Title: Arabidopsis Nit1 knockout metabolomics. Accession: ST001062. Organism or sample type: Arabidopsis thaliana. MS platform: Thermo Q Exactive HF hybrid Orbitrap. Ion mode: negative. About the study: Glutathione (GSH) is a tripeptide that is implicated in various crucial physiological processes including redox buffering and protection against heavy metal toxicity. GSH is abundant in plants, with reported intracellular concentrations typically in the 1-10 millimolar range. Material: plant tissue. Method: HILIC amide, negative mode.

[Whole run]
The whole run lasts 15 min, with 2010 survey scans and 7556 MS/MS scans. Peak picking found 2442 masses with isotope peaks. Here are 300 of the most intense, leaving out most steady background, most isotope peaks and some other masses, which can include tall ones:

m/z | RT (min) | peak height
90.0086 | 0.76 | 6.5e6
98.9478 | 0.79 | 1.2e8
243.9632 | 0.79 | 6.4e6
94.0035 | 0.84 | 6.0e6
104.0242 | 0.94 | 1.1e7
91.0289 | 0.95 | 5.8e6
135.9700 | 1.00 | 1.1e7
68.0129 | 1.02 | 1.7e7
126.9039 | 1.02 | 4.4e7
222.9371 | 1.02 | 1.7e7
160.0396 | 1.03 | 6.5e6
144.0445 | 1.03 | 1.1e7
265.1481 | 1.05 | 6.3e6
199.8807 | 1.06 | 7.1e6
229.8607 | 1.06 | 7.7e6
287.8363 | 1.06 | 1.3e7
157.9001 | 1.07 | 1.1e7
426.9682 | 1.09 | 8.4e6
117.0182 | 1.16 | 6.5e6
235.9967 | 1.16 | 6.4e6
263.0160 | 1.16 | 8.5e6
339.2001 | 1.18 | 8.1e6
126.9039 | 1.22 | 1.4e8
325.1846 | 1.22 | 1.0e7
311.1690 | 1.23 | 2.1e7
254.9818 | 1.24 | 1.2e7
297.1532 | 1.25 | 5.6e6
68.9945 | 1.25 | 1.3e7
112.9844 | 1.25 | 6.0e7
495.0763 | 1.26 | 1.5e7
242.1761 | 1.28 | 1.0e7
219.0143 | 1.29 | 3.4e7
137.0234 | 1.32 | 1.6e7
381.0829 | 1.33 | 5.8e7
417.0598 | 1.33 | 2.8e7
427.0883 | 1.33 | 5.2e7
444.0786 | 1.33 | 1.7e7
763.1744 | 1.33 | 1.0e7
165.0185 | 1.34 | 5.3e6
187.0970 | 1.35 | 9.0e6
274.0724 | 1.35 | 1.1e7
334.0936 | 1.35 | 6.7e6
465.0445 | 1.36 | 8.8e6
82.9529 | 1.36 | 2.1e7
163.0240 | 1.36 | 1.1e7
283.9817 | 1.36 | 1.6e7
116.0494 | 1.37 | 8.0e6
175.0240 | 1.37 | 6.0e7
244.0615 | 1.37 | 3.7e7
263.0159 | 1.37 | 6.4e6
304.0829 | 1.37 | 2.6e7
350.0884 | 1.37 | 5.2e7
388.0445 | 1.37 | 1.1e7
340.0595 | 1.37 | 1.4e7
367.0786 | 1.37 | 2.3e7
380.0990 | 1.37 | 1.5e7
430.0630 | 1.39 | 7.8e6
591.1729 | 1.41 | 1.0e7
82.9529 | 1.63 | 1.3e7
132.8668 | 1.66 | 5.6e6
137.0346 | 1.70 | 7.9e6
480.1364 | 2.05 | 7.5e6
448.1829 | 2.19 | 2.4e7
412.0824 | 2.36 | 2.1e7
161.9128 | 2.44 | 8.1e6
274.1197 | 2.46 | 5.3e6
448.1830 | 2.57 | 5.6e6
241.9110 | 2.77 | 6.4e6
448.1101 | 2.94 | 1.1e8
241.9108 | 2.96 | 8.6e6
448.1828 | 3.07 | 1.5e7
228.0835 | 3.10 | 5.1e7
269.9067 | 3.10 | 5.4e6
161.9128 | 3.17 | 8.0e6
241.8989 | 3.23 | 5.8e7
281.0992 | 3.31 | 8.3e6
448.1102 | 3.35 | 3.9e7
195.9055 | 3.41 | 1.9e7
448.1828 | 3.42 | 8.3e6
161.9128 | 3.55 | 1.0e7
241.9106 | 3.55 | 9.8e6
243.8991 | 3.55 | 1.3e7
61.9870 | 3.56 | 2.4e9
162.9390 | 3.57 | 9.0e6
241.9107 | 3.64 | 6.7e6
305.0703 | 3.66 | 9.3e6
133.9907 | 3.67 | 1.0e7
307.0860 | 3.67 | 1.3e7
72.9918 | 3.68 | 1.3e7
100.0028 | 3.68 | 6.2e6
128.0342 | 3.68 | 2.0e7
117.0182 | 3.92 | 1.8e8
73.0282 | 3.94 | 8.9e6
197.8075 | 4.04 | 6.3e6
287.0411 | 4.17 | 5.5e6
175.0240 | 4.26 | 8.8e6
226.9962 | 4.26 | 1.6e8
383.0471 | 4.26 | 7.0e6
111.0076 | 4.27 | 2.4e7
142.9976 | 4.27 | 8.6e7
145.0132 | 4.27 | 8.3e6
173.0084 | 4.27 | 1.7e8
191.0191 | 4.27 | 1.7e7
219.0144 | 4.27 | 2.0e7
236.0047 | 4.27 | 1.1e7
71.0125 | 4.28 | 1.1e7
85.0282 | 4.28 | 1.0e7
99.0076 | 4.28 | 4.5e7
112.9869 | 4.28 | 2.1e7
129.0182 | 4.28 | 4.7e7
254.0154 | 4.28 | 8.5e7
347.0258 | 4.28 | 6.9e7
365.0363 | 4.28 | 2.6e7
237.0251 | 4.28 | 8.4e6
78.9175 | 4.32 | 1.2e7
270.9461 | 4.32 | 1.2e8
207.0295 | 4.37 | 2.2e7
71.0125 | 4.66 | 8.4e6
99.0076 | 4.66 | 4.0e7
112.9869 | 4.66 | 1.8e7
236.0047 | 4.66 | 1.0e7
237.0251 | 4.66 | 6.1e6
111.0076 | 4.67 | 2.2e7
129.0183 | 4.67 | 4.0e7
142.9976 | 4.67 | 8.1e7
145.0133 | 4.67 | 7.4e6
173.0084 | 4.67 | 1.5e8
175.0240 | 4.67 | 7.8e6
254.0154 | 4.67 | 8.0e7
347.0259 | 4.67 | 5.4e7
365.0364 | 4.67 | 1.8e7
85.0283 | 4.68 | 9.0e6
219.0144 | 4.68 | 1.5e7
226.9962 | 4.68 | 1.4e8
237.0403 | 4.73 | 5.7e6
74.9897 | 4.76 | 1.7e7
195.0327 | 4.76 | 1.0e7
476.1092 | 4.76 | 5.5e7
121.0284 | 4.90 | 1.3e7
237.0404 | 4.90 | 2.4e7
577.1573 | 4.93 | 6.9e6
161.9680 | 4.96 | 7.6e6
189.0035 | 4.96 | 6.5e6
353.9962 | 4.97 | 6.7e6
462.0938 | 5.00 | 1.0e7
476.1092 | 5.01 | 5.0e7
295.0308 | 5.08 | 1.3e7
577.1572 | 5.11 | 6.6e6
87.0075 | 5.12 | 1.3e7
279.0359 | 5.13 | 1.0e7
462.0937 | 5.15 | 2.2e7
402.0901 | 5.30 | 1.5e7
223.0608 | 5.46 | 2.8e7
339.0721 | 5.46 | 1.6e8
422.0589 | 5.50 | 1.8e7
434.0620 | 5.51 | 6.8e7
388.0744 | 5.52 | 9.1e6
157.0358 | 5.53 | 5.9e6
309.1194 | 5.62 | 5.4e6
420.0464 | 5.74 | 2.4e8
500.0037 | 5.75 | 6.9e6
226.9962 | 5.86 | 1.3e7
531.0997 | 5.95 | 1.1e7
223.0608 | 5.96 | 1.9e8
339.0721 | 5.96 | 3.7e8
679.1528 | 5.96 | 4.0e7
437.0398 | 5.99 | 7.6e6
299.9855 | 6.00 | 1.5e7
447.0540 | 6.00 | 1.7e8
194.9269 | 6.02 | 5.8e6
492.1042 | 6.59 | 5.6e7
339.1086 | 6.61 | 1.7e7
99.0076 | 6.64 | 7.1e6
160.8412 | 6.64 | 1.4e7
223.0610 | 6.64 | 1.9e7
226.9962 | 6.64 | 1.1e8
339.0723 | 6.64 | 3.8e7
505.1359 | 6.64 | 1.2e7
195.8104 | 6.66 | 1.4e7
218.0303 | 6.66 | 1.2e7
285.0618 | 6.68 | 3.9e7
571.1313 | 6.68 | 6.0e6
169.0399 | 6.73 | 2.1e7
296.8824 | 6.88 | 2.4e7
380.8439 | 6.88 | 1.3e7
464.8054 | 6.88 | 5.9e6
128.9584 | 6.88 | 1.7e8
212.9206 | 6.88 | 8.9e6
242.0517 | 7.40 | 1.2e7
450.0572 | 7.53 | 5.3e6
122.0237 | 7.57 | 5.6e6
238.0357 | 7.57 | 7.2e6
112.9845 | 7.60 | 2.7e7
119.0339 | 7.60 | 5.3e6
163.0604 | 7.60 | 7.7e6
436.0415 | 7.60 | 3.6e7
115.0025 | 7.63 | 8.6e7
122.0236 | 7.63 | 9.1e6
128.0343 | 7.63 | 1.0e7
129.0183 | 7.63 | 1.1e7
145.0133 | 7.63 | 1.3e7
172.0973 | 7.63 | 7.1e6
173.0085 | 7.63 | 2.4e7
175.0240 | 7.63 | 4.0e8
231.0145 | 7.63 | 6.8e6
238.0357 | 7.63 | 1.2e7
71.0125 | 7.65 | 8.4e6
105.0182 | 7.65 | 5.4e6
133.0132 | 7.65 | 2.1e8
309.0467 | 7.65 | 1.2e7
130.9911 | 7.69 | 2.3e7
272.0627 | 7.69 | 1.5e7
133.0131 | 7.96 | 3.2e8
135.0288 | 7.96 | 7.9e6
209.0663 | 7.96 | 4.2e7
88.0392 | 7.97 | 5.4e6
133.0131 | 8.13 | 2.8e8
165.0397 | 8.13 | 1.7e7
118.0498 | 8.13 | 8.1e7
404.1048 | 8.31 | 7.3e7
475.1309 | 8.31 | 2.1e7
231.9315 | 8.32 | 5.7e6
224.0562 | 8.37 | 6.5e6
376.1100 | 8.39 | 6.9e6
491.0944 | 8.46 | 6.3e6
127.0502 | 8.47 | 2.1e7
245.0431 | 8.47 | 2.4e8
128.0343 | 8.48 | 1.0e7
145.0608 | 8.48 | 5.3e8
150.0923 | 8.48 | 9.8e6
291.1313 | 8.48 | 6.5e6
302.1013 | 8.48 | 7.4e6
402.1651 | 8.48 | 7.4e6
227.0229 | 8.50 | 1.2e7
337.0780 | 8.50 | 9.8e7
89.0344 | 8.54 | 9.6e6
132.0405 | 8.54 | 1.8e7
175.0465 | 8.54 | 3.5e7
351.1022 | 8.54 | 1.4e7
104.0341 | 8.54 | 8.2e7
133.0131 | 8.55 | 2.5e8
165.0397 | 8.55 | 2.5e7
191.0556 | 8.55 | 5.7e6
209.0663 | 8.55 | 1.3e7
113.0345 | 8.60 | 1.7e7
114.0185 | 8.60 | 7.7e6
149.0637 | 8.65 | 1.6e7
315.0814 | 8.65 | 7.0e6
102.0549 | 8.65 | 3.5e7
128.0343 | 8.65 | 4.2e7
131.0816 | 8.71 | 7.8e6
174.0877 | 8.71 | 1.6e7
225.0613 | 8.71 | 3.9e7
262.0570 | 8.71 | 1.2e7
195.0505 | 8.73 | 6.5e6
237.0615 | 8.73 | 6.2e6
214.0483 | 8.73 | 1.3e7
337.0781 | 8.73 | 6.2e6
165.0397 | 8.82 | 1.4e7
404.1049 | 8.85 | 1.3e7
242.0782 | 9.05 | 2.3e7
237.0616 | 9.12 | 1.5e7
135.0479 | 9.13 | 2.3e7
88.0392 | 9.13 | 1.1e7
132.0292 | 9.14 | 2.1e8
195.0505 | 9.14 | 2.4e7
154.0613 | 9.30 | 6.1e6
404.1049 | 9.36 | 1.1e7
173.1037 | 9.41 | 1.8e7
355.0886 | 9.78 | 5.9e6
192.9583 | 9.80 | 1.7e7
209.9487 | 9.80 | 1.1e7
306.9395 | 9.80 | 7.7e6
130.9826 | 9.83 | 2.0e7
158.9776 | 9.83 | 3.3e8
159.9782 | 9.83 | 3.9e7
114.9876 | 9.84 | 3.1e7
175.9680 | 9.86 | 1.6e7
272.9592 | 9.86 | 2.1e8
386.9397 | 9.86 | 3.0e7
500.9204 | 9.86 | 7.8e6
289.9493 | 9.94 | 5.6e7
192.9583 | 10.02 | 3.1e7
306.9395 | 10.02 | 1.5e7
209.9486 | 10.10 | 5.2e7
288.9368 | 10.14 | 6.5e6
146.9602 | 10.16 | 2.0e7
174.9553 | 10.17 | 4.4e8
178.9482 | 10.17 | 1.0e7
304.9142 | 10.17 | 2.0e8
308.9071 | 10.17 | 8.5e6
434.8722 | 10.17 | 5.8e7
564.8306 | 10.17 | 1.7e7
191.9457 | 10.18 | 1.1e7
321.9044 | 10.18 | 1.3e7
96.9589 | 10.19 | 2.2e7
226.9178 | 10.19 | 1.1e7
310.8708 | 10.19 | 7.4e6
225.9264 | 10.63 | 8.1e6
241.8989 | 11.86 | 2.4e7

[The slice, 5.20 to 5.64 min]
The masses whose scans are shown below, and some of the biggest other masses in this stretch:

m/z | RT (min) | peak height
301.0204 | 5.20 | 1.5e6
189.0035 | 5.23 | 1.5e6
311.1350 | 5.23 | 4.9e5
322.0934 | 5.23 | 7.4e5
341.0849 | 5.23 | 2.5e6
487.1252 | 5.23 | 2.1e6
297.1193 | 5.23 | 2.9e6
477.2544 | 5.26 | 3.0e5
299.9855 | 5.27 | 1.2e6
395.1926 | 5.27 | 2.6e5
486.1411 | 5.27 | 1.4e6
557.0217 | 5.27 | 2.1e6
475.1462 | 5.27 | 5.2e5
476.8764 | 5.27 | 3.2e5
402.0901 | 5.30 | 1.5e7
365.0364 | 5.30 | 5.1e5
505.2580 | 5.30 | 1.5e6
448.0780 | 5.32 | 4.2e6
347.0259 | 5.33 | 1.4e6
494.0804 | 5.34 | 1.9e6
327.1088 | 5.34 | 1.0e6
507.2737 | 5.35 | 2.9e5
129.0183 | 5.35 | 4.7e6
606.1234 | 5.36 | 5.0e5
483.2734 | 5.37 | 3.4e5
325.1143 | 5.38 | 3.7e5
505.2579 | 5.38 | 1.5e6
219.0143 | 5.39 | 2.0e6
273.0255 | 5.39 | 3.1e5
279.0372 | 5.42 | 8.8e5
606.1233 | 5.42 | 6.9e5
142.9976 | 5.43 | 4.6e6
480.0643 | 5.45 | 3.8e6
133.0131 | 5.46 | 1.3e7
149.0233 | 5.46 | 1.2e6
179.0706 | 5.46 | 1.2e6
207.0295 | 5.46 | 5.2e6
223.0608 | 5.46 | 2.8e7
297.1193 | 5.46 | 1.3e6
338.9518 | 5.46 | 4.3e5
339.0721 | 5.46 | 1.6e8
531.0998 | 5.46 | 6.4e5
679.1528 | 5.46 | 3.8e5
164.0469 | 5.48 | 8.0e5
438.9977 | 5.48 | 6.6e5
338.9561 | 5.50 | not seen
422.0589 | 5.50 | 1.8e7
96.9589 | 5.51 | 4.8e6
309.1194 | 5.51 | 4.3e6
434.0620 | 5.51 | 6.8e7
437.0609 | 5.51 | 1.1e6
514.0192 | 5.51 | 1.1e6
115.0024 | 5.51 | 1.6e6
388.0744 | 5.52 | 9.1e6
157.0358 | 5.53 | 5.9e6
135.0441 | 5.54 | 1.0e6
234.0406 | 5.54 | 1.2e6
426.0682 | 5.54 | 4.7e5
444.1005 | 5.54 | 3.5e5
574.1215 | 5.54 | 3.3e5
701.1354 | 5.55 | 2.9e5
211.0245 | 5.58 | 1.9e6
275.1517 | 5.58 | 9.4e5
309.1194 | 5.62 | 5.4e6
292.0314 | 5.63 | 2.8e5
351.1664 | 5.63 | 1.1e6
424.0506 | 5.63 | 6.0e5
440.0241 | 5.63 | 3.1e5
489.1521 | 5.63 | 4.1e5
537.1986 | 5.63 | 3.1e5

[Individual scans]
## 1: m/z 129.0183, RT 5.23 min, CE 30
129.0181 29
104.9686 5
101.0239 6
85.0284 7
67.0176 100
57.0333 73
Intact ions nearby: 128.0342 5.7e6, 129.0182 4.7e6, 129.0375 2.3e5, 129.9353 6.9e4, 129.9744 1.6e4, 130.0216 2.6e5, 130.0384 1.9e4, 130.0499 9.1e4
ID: Composition C5H5O4-; not identified further. Confidence 1.00.
Annotated peaks:
  129.0181 = C5H5O4- (precursor)
  101.0239 = C4H5O3-
  85.0284 = C4H5O2-
  67.0176 = C4H3O-
  57.0333 = C3H5O-

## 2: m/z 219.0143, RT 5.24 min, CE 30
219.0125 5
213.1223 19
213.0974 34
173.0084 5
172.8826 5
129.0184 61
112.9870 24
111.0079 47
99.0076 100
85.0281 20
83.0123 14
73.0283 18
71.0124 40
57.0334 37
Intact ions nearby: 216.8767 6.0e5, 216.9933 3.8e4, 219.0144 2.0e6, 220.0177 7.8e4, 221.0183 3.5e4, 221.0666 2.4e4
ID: Composition C7H7O8-; not identified further. Confidence 0.99.
Annotated peaks:
  219.0125 = C7H7O8- (precursor)
  173.0084 = C6H5O6-
  129.0184 = C5H5O4-
  112.9870 = C4HO4-
  111.0079 = C5H3O3-
  99.0076 = C4H3O3-
  85.0281 = C4H5O2-
  83.0123 = C4H3O2-
  73.0283 = C3H5O2-
  71.0124 = C3H3O2-
  57.0334 = C3H5O-

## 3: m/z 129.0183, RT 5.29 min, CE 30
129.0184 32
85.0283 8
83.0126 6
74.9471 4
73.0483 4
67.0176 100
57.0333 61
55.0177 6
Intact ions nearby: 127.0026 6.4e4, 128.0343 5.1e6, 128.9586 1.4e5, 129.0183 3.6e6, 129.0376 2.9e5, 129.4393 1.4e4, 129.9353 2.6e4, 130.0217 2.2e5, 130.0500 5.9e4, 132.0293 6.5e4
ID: Composition C5H5O4-; not identified further. Confidence 1.00.
Annotated peaks:
  129.0184 = C5H5O4- (precursor)
  85.0283 = C4H5O2-
  83.0126 = C4H3O2-
  67.0176 = C4H3O-
  57.0333 = C3H5O-
  55.0177 = C3H3O-

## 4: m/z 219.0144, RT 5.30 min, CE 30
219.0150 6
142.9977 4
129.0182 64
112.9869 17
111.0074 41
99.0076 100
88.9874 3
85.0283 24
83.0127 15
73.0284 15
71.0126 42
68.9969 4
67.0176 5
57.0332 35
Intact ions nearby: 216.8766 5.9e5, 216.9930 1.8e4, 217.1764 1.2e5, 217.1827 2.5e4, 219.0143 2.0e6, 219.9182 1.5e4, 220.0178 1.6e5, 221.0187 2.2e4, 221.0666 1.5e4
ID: Composition C7H7O8-; not identified further. Confidence 0.99.
Annotated peaks:
  219.0150 = C7H7O8- (precursor)
  142.9977 = C5H3O5-
  129.0182 = C5H5O4-
  112.9869 = C4HO4-
  111.0074 = C5H3O3-
  99.0076 = C4H3O3-
  85.0283 = C4H5O2-
  83.0127 = C4H3O2-
  73.0284 = C3H5O2-
  71.0126 = C3H3O2-
  67.0176 = C4H3O-
  57.0332 = C3H5O-

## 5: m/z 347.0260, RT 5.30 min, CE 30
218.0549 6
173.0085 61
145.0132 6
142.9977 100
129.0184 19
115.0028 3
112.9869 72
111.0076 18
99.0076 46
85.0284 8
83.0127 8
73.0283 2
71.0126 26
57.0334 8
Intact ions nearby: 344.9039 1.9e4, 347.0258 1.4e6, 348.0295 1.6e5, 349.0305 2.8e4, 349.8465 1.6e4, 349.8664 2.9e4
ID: Composition C12H11O12-; not identified further. Confidence 0.99.
Annotated peaks:
  173.0085 = C6H5O6-
  145.0132 = C5H5O5-
  142.9977 = C5H3O5-
  129.0184 = C5H5O4-
  112.9869 = C4HO4-
  111.0076 = C5H3O3-
  99.0076 = C4H3O3-
  85.0284 = C4H5O2-
  83.0127 = C4H3O2-
  71.0126 = C3H3O2-
  57.0334 = C3H5O-

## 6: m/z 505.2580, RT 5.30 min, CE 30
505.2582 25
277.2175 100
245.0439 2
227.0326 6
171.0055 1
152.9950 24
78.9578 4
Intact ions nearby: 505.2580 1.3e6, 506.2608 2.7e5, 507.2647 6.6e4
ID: [M-H]- of LPG 18:3, C24H43O9P (rule-based lipid annotation).
Annotated peaks:
  505.2582 = C24H42O9P- (precursor)
  277.2175 = C18H29O2-
  152.9950 = C3H6O5P-

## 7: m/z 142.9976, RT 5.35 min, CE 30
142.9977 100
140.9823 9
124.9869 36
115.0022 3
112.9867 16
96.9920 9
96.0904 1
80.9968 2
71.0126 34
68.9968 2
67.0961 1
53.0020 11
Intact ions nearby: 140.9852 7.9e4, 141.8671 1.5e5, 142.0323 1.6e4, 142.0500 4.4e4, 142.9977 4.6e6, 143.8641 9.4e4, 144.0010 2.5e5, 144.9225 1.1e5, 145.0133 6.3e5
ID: Composition C5H3O5-; not identified further. Confidence 1.00.
Annotated peaks:
  142.9977 = C5H3O5- (precursor)
  115.0022 = C4H3O4-
  112.9867 = C4HO4-
  96.9920 = C4HO3-
  80.9968 = C4HO2-
  71.0126 = C3H3O2-
  68.9968 = C3HO2-
  53.0020 = C3HO-

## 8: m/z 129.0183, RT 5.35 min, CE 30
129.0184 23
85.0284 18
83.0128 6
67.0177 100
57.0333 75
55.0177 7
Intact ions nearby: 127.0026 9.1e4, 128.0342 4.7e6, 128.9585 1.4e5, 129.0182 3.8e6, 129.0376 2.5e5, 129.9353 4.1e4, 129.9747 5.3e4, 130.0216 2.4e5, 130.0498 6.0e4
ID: Composition C5H5O4-; not identified further. Confidence 1.00.
Annotated peaks:
  129.0184 = C5H5O4- (precursor)
  85.0284 = C4H5O2-
  83.0128 = C4H3O2-
  67.0177 = C4H3O-
  57.0333 = C3H5O-
  55.0177 = C3H3O-

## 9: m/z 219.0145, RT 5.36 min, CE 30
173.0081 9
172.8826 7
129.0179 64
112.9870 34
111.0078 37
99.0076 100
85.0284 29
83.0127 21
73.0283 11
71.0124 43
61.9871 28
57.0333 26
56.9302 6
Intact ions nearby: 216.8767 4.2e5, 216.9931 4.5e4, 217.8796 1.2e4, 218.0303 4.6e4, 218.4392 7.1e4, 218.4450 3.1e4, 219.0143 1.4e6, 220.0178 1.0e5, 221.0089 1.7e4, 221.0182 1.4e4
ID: Composition C7H7O8-; not identified further. Confidence 0.99.
Annotated peaks:
  173.0081 = C6H5O6-
  129.0179 = C5H5O4-
  112.9870 = C4HO4-
  111.0078 = C5H3O3-
  99.0076 = C4H3O3-
  85.0284 = C4H5O2-
  83.0127 = C4H3O2-
  73.0283 = C3H5O2-
  71.0124 = C3H3O2-
  57.0333 = C3H5O-

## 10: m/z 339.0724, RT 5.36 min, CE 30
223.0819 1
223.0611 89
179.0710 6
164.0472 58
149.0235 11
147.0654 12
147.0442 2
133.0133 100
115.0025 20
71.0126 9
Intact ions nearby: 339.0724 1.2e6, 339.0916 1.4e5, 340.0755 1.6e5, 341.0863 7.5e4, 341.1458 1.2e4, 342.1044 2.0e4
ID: [M-H]- of C15H16O9. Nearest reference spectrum Sinapoyl malate, COc1cc(C=CC(=O)OC(CC(=O)O)C(=O)O)cc(OC)c1O; the fit is partial, so an isomer is as likely.
Annotated peaks:
  223.0611 = C11H11O5-
  179.0710 = C10H11O3-
  149.0235 = C8H5O3-
  147.0442 = C9H7O2-
  133.0133 = C4H5O5-
  115.0025 = C4H3O4-
  71.0126 = C3H3O2-

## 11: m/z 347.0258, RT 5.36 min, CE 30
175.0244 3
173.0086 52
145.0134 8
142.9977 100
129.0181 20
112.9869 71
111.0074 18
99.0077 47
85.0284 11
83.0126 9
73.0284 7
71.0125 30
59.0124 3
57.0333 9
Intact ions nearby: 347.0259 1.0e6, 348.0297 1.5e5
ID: Composition C12H11O12-; not identified further. Confidence 0.99.
Annotated peaks:
  173.0086 = C6H5O6-
  145.0134 = C5H5O5-
  142.9977 = C5H3O5-
  129.0181 = C5H5O4-
  112.9869 = C4HO4-
  111.0074 = C5H3O3-
  99.0077 = C4H3O3-
  85.0284 = C4H5O2-
  83.0126 = C4H3O2-
  73.0284 = C3H5O2-
  71.0125 = C3H3O2-
  57.0333 = C3H5O-

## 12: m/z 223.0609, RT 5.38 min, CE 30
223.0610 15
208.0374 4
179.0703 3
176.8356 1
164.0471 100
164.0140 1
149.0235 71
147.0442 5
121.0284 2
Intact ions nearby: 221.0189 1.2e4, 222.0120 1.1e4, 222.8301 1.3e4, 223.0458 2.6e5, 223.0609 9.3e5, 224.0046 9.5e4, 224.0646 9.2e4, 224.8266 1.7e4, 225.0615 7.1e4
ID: Appears at about the same time as scan 10, whose fragments include this mass, so it may be a piece formed before the scan. Going by this scan only: Composition C11H11O5-; not identified further. Confidence 1.00.
Annotated peaks:
  223.0610 = C11H11O5- (precursor)
  149.0235 = C8H5O3-
  147.0442 = C9H7O2-

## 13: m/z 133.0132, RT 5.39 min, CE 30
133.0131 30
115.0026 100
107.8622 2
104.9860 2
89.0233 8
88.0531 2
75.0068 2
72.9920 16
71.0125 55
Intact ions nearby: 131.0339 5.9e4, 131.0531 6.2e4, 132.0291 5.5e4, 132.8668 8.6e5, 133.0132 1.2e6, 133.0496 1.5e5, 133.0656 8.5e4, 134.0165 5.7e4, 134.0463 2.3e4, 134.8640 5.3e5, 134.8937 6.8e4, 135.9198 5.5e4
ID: Composition C4H5O5-; not identified further. Confidence 0.92.
Annotated peaks:
  133.0131 = C4H5O5- (precursor)
  115.0026 = C4H3O4-
  89.0233 = C3H5O3-
  72.9920 = C2HO3-
  71.0125 = C3H3O2-

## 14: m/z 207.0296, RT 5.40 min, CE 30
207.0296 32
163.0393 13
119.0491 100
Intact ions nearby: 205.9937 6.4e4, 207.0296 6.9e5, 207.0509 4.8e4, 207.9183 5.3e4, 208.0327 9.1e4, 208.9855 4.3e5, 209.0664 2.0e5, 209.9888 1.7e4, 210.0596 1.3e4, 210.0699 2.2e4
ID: C10H7O5-; most likely C10H8O5 as [M-H]-. No structure assigned. Confidence 0.99.
Annotated peaks:
  207.0296 = C10H7O5- (precursor)
  163.0393 = C9H7O3-
  119.0491 = C8H7O-
Possible structures for C10H8O5 [M-H]- (probability):
  4-(2-carboxyethenyl)-2-hydroxybenzoic acid, O=C(O)C=Cc1ccc(C(=O)O)c(O)c1, p=5%
  5-[(E)-2-carboxyethenyl]-2-hydroxybenzoic acid, O=C(O)C=Cc1ccc(O)c(C(=O)O)c1, p=5%
  2-(4-hydroxy-3-oxo-1H-2-benzofuran-1-yl)acetic acid, O=C(O)CC1OC(=O)c2c(O)cccc21, p=4%
  none of these, p=86%

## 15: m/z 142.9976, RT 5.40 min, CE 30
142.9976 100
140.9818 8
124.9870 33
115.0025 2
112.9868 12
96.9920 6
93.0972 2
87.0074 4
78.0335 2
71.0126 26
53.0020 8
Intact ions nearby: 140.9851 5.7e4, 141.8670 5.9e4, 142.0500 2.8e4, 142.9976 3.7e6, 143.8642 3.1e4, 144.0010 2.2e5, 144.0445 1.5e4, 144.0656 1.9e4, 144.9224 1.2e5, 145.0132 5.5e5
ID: Composition C5H3O5-; not identified further. Confidence 1.00.
Annotated peaks:
  142.9976 = C5H3O5- (precursor)
  115.0025 = C4H3O4-
  112.9868 = C4HO4-
  96.9920 = C4HO3-
  87.0074 = C3H3O3-
  71.0126 = C3H3O2-
  53.0020 = C3HO-

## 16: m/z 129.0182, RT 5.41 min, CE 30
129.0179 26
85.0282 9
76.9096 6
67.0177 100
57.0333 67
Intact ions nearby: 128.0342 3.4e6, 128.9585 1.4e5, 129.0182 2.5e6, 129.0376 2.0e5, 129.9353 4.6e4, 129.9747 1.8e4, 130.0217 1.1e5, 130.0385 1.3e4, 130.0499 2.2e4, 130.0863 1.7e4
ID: Composition C5H5O4-; not identified further. Confidence 1.00.
Annotated peaks:
  129.0179 = C5H5O4- (precursor)
  85.0282 = C4H5O2-
  67.0177 = C4H3O-
  57.0333 = C3H5O-

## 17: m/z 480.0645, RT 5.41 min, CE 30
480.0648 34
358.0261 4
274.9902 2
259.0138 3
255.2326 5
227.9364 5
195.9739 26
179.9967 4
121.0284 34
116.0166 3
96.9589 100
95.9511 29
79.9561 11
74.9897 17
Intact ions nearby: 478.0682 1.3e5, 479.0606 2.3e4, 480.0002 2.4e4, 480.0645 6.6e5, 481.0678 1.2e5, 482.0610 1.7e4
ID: C17H23NO11S2, seen as [M-H]-. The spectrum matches Glucomalcomiin, O=C(OCCCC(=NOS(=O)(=O)O)SC1OC(CO)C(O)C(O)C1O)c1ccccc1 (MSI level 2).
Annotated peaks:
  480.0648 = C17H22NO11S2- (precursor)
  358.0261 = C10H16NO9S2- (*CCCC(=NOS(=O)(=O)O)SC1OC(CO)C(O)C(O)C1O)
  195.9739 = C4H6NO4S2-
  179.9967 = C4H6NO5S-
  121.0284 = C7H5O2- (*OC(=O)c1ccccc1)
  116.0166 = C4H6NOS-
  96.9589 = HO4S- hydrogen sulfate
  74.9897 = C2H3OS-

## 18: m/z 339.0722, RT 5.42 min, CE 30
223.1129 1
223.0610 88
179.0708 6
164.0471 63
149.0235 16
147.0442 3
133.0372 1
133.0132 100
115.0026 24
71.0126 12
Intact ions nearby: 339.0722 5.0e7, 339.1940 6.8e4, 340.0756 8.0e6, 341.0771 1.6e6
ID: C15H16O9, [M-H]-: Sinapoyl malate or an isomer (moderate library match). COc1cc(C=CC(=O)OC(CC(=O)O)C(=O)O)cc(OC)c1O.
Annotated peaks:
  223.0610 = C11H11O5-
  179.0708 = C10H11O3-
  149.0235 = C8H5O3-
  147.0442 = C9H7O2-
  133.0132 = C4H5O5-
  115.0026 = C4H3O4-
  71.0126 = C3H3O2-

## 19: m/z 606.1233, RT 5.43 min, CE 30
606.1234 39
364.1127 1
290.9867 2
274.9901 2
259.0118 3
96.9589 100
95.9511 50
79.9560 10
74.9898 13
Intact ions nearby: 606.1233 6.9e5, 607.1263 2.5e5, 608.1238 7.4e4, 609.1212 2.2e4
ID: Likely inorganic or metal-containing ion. Confidence 0.80.

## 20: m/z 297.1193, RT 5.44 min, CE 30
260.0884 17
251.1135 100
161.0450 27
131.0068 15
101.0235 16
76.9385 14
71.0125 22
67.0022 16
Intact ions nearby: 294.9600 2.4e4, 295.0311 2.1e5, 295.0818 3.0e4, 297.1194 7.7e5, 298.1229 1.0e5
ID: Composition C11H21O9-; not identified further. Confidence 0.99.
Annotated peaks:
  251.1135 = C10H19O7-
  161.0450 = C6H9O5-
  101.0235 = C4H5O3-
  71.0125 = C3H3O2-

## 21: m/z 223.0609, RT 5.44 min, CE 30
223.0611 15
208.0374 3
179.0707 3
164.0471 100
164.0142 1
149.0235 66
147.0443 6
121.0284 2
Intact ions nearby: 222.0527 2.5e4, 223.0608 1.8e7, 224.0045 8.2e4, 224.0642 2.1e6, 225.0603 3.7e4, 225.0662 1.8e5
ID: Elutes with scan 10, whose fragments include this mass, so it may be a piece formed before the scan. Going by this scan only: Composition C11H11O5-; not identified further. Confidence 1.00.
Annotated peaks:
  223.0611 = C11H11O5- (precursor)
  149.0235 = C8H5O3-
  147.0443 = C9H7O2-

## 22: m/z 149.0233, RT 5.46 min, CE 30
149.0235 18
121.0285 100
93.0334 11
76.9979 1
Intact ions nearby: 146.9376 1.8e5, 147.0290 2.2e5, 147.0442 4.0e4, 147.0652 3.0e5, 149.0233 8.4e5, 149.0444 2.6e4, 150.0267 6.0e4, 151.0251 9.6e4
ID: Comes out with scan 10, whose fragments include this mass, so it may be a piece broken off in the ion source. From this scan alone: Ion formula probably C8H5O3-. Confidence 0.90.
Annotated peaks:
  149.0235 = C8H5O3- (precursor)
  121.0285 = C7H5O2-
  93.0334 = C6H5O-

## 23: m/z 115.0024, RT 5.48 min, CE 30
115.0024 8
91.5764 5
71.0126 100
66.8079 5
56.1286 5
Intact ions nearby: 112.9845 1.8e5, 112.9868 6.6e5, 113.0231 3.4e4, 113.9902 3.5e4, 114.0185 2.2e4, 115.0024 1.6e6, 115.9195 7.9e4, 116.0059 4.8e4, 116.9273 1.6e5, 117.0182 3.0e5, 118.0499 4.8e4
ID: C4H3O4-; most likely C4H4O4 as [M-H]-. No structure assigned. A better scan would help confirm this. Confidence 0.91.
Annotated peaks:
  115.0024 = C4H3O4- (precursor)
  71.0126 = C3H3O2-
Possible structures for C4H4O4 [M-H]- (probability):
  Fumaric acid, O=C(O)C=CC(=O)O, p=15%
  5,5-dihydroxyfuran-2-one, O=C1C=CC(O)(O)O1, p=9%
  2-formyl-3-hydroxyprop-2-enoic acid, O=CC(=CO)C(=O)O, p=7%
  3-hydroxy-4-oxobut-2-enoic acid, O=CC(O)=CC(=O)O, p=6%
  none of these, p=63%

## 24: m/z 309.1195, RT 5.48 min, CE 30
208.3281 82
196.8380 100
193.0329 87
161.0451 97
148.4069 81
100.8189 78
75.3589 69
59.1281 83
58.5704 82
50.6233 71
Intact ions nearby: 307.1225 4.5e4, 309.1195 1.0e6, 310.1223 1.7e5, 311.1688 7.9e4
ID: Ion formula probably C12H21O9-. A better scan would help confirm this. Much of the strong signal is not assigned to this ion.

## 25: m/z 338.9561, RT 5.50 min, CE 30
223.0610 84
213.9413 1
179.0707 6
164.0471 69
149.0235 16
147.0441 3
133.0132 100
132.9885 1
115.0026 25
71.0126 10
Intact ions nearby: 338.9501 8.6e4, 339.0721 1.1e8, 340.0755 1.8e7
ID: No confident match or formula.

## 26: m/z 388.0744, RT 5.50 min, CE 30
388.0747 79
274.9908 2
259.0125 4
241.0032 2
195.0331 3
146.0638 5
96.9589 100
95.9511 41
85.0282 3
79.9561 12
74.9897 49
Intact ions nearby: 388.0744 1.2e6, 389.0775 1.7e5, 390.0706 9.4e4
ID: C12H22NO9S2-; most likely C12H23NO9S2 as [M-H]-. No structure assigned. Confidence 0.97. Class: Organooxygen compounds.
Annotated peaks:
  388.0747 = C12H22NO9S2- (precursor)
  259.0125 = C6H11O9S-
  146.0638 = C6H12NOS-
  96.9589 = HO4S-
  74.9897 = C2H3OS-
Possible structures for C12H23NO9S2 [M-H]- (probability):
  n-Pentyl glucosinolate, CCCCCC(=NOS(=O)(=O)O)SC1OC(CO)C(O)C(O)C1O, p=13%
  CC(C)CCC(=NOS(=O)(=O)O)SC1OC(CO)C(O)C(O)C1O, p=7%
  2-Methylbutyl glucosinolate, CCC(C)CC(=NOS(=O)(=O)O)SC1OC(CO)C(O)C(O)C1O, p=6%
  CCC(CC)C(=NOS(=O)(=O)O)SC1OC(CO)C(O)C(O)C1O, p=4%
  none of these, p=70%

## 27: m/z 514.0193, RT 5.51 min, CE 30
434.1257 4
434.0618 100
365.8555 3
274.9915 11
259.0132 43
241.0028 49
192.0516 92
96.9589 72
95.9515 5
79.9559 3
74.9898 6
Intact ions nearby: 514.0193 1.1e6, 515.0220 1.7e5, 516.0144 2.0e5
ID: Ion formula probably C16H20NO12S3-. This ion alone may not settle the call. Confidence 0.53.
Annotated peaks:
  96.9589 = HO4S-
  74.9898 = C2H3OS-

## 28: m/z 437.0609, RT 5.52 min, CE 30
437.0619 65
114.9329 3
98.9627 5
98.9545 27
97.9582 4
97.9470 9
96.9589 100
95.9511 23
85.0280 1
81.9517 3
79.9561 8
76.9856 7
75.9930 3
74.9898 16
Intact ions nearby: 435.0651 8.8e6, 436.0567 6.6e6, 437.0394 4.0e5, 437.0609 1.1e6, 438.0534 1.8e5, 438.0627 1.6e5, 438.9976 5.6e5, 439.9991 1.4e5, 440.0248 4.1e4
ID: Likely inorganic or metal-containing ion. Confidence 0.80.

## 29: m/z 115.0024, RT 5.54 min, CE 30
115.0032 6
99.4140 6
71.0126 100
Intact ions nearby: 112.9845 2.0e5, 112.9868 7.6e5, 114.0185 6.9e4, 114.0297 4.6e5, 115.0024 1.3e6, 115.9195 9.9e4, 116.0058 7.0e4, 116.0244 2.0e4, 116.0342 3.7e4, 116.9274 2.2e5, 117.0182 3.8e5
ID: C4H3O4-; most likely C4H4O4 as [M-H]-. No structure assigned. A better scan would help confirm this. Confidence 0.76.
Annotated peaks:
  115.0032 = C4H3O4- (precursor)
  71.0126 = C3H3O2-
Possible structures for C4H4O4 [M-H]- (probability):
  Fumaric acid, O=C(O)C=CC(=O)O, p=38%
  2-methyl-3-oxooxirane-2-carboxylic acid, CC1(C(=O)O)OC1=O, p=4%
  none of these, p=58%

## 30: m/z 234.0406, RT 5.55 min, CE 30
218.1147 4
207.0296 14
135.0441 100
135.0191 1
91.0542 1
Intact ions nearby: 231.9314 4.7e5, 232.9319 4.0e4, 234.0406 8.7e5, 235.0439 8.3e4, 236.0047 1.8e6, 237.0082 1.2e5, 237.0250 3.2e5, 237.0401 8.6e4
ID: Ion formula probably C11H8NO5-. Confidence 0.61.
Annotated peaks:
  207.0296 = C10H7O5-
  135.0441 = C8H7O2-

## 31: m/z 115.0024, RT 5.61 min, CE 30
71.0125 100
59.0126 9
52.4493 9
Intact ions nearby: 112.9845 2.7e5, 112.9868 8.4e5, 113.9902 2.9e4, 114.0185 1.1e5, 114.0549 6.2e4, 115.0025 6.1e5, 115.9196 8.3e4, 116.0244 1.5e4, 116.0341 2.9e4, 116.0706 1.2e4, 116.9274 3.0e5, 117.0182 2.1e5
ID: C4H3O4-; most likely C4H4O4 as [M-H]-. No structure assigned. A better scan would help confirm this. Confidence 0.76.
Annotated peaks:
  71.0125 = C3H3O2-
  59.0126 = C2H3O2-
Possible structures for C4H4O4 [M-H]- (probability):
  Fumaric acid, O=C(O)C=CC(=O)O, p=38%
  2-methyl-3-oxooxirane-2-carboxylic acid, CC1(C(=O)O)OC1=O, p=4%
  none of these, p=58%

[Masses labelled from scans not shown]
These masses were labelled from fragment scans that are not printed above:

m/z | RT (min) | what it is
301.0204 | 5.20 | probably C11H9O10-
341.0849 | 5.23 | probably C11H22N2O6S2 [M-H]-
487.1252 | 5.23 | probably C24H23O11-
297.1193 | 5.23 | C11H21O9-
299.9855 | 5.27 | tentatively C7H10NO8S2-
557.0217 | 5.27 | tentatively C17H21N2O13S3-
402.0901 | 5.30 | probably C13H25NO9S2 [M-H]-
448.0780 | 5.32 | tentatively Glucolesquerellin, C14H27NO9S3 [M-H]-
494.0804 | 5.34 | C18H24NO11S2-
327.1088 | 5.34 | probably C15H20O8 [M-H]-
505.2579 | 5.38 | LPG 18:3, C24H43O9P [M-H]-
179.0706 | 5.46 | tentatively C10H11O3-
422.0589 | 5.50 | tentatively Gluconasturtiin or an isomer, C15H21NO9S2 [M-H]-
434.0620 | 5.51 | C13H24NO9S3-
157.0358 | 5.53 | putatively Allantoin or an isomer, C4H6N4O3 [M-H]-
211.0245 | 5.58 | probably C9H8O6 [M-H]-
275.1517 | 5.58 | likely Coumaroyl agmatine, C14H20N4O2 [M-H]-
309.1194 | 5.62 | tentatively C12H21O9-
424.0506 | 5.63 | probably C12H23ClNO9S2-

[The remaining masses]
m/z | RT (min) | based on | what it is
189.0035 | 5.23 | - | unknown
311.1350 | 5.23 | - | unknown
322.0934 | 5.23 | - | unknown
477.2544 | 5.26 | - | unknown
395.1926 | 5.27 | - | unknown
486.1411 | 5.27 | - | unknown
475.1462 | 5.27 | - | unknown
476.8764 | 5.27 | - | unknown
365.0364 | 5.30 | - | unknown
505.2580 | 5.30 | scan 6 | LPG 18:3, C24H43O9P [M-H]-
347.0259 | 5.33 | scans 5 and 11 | C12H11O12-
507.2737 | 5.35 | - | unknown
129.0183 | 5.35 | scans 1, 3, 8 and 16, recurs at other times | C5H5O4- (perhaps background, or a peak's tail)
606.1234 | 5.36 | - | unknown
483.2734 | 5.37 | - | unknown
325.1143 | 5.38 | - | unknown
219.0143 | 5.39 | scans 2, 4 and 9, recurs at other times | C7H7O8- (perhaps background, or a peak's tail)
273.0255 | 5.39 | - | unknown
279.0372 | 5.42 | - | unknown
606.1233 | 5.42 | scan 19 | probably an inorganic or metal-containing ion
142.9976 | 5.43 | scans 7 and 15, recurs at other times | C5H3O5- (perhaps background, or a peak's tail)
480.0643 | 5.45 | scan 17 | putatively Glucomalcomiin, C17H23NO11S2 [M-H]-
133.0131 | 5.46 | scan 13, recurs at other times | C4H5O5- (perhaps background, or a peak's tail)
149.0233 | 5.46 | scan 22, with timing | C8H5O3-, probably an in-source fragment of the molecule that gives 339.0721 (tentatively Sinapoyl malate or an isomer)
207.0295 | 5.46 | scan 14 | probably C10H8O5 [M-H]-
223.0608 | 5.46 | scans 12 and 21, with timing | C11H11O5-, probably an in-source fragment of the molecule that gives 339.0721 (tentatively Sinapoyl malate or an isomer)
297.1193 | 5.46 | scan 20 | C11H21O9-
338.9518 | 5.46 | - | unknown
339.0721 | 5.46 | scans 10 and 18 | tentatively Sinapoyl malate or an isomer, C15H16O9 [M-H]-
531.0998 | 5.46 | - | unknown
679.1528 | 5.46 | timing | probably [2M-H]- of the molecule that gives 339.0721 (tentatively Sinapoyl malate or an isomer)
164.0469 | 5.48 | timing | probably an in-source fragment of the molecule that gives 339.0721 (tentatively Sinapoyl malate or an isomer)
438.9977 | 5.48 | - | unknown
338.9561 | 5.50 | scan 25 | unknown
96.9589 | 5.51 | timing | probably an in-source fragment of the molecule that gives 388.0744 (C12H23NO9S2)
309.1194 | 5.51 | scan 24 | tentatively C12H21O9- (the spectrum may be mixed)
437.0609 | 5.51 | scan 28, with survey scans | probably an isotope peak of 434.0620
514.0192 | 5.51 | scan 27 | tentatively C16H20NO12S3-
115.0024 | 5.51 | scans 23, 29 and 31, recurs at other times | probably C4H4O4 [M-H]- (perhaps background, or a peak's tail)
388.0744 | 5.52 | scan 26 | probably C12H23NO9S2 [M-H]-
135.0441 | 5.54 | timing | probably an in-source fragment of the molecule that gives 234.0406 (tentatively C11H8NO5-)
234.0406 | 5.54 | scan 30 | tentatively C11H8NO5-
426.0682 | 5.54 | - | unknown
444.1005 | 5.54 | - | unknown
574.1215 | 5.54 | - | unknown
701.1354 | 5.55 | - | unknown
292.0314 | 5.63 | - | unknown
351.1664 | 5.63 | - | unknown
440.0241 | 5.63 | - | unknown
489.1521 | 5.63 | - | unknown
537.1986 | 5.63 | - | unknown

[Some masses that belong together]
- At 5.46 min, 5 masses probably come from one molecule, tentatively Sinapoyl malate or an isomer (C15H16O9): 339.0721 [M-H]-, 679.1528 [2M-H]-, 149.0233 fragment, 164.0469 fragment and 223.0608 fragment.
- At 5.52 min, 2 masses probably come from one molecule, C12H23NO9S2: 388.0744 [M-H]- and 96.9589 fragment.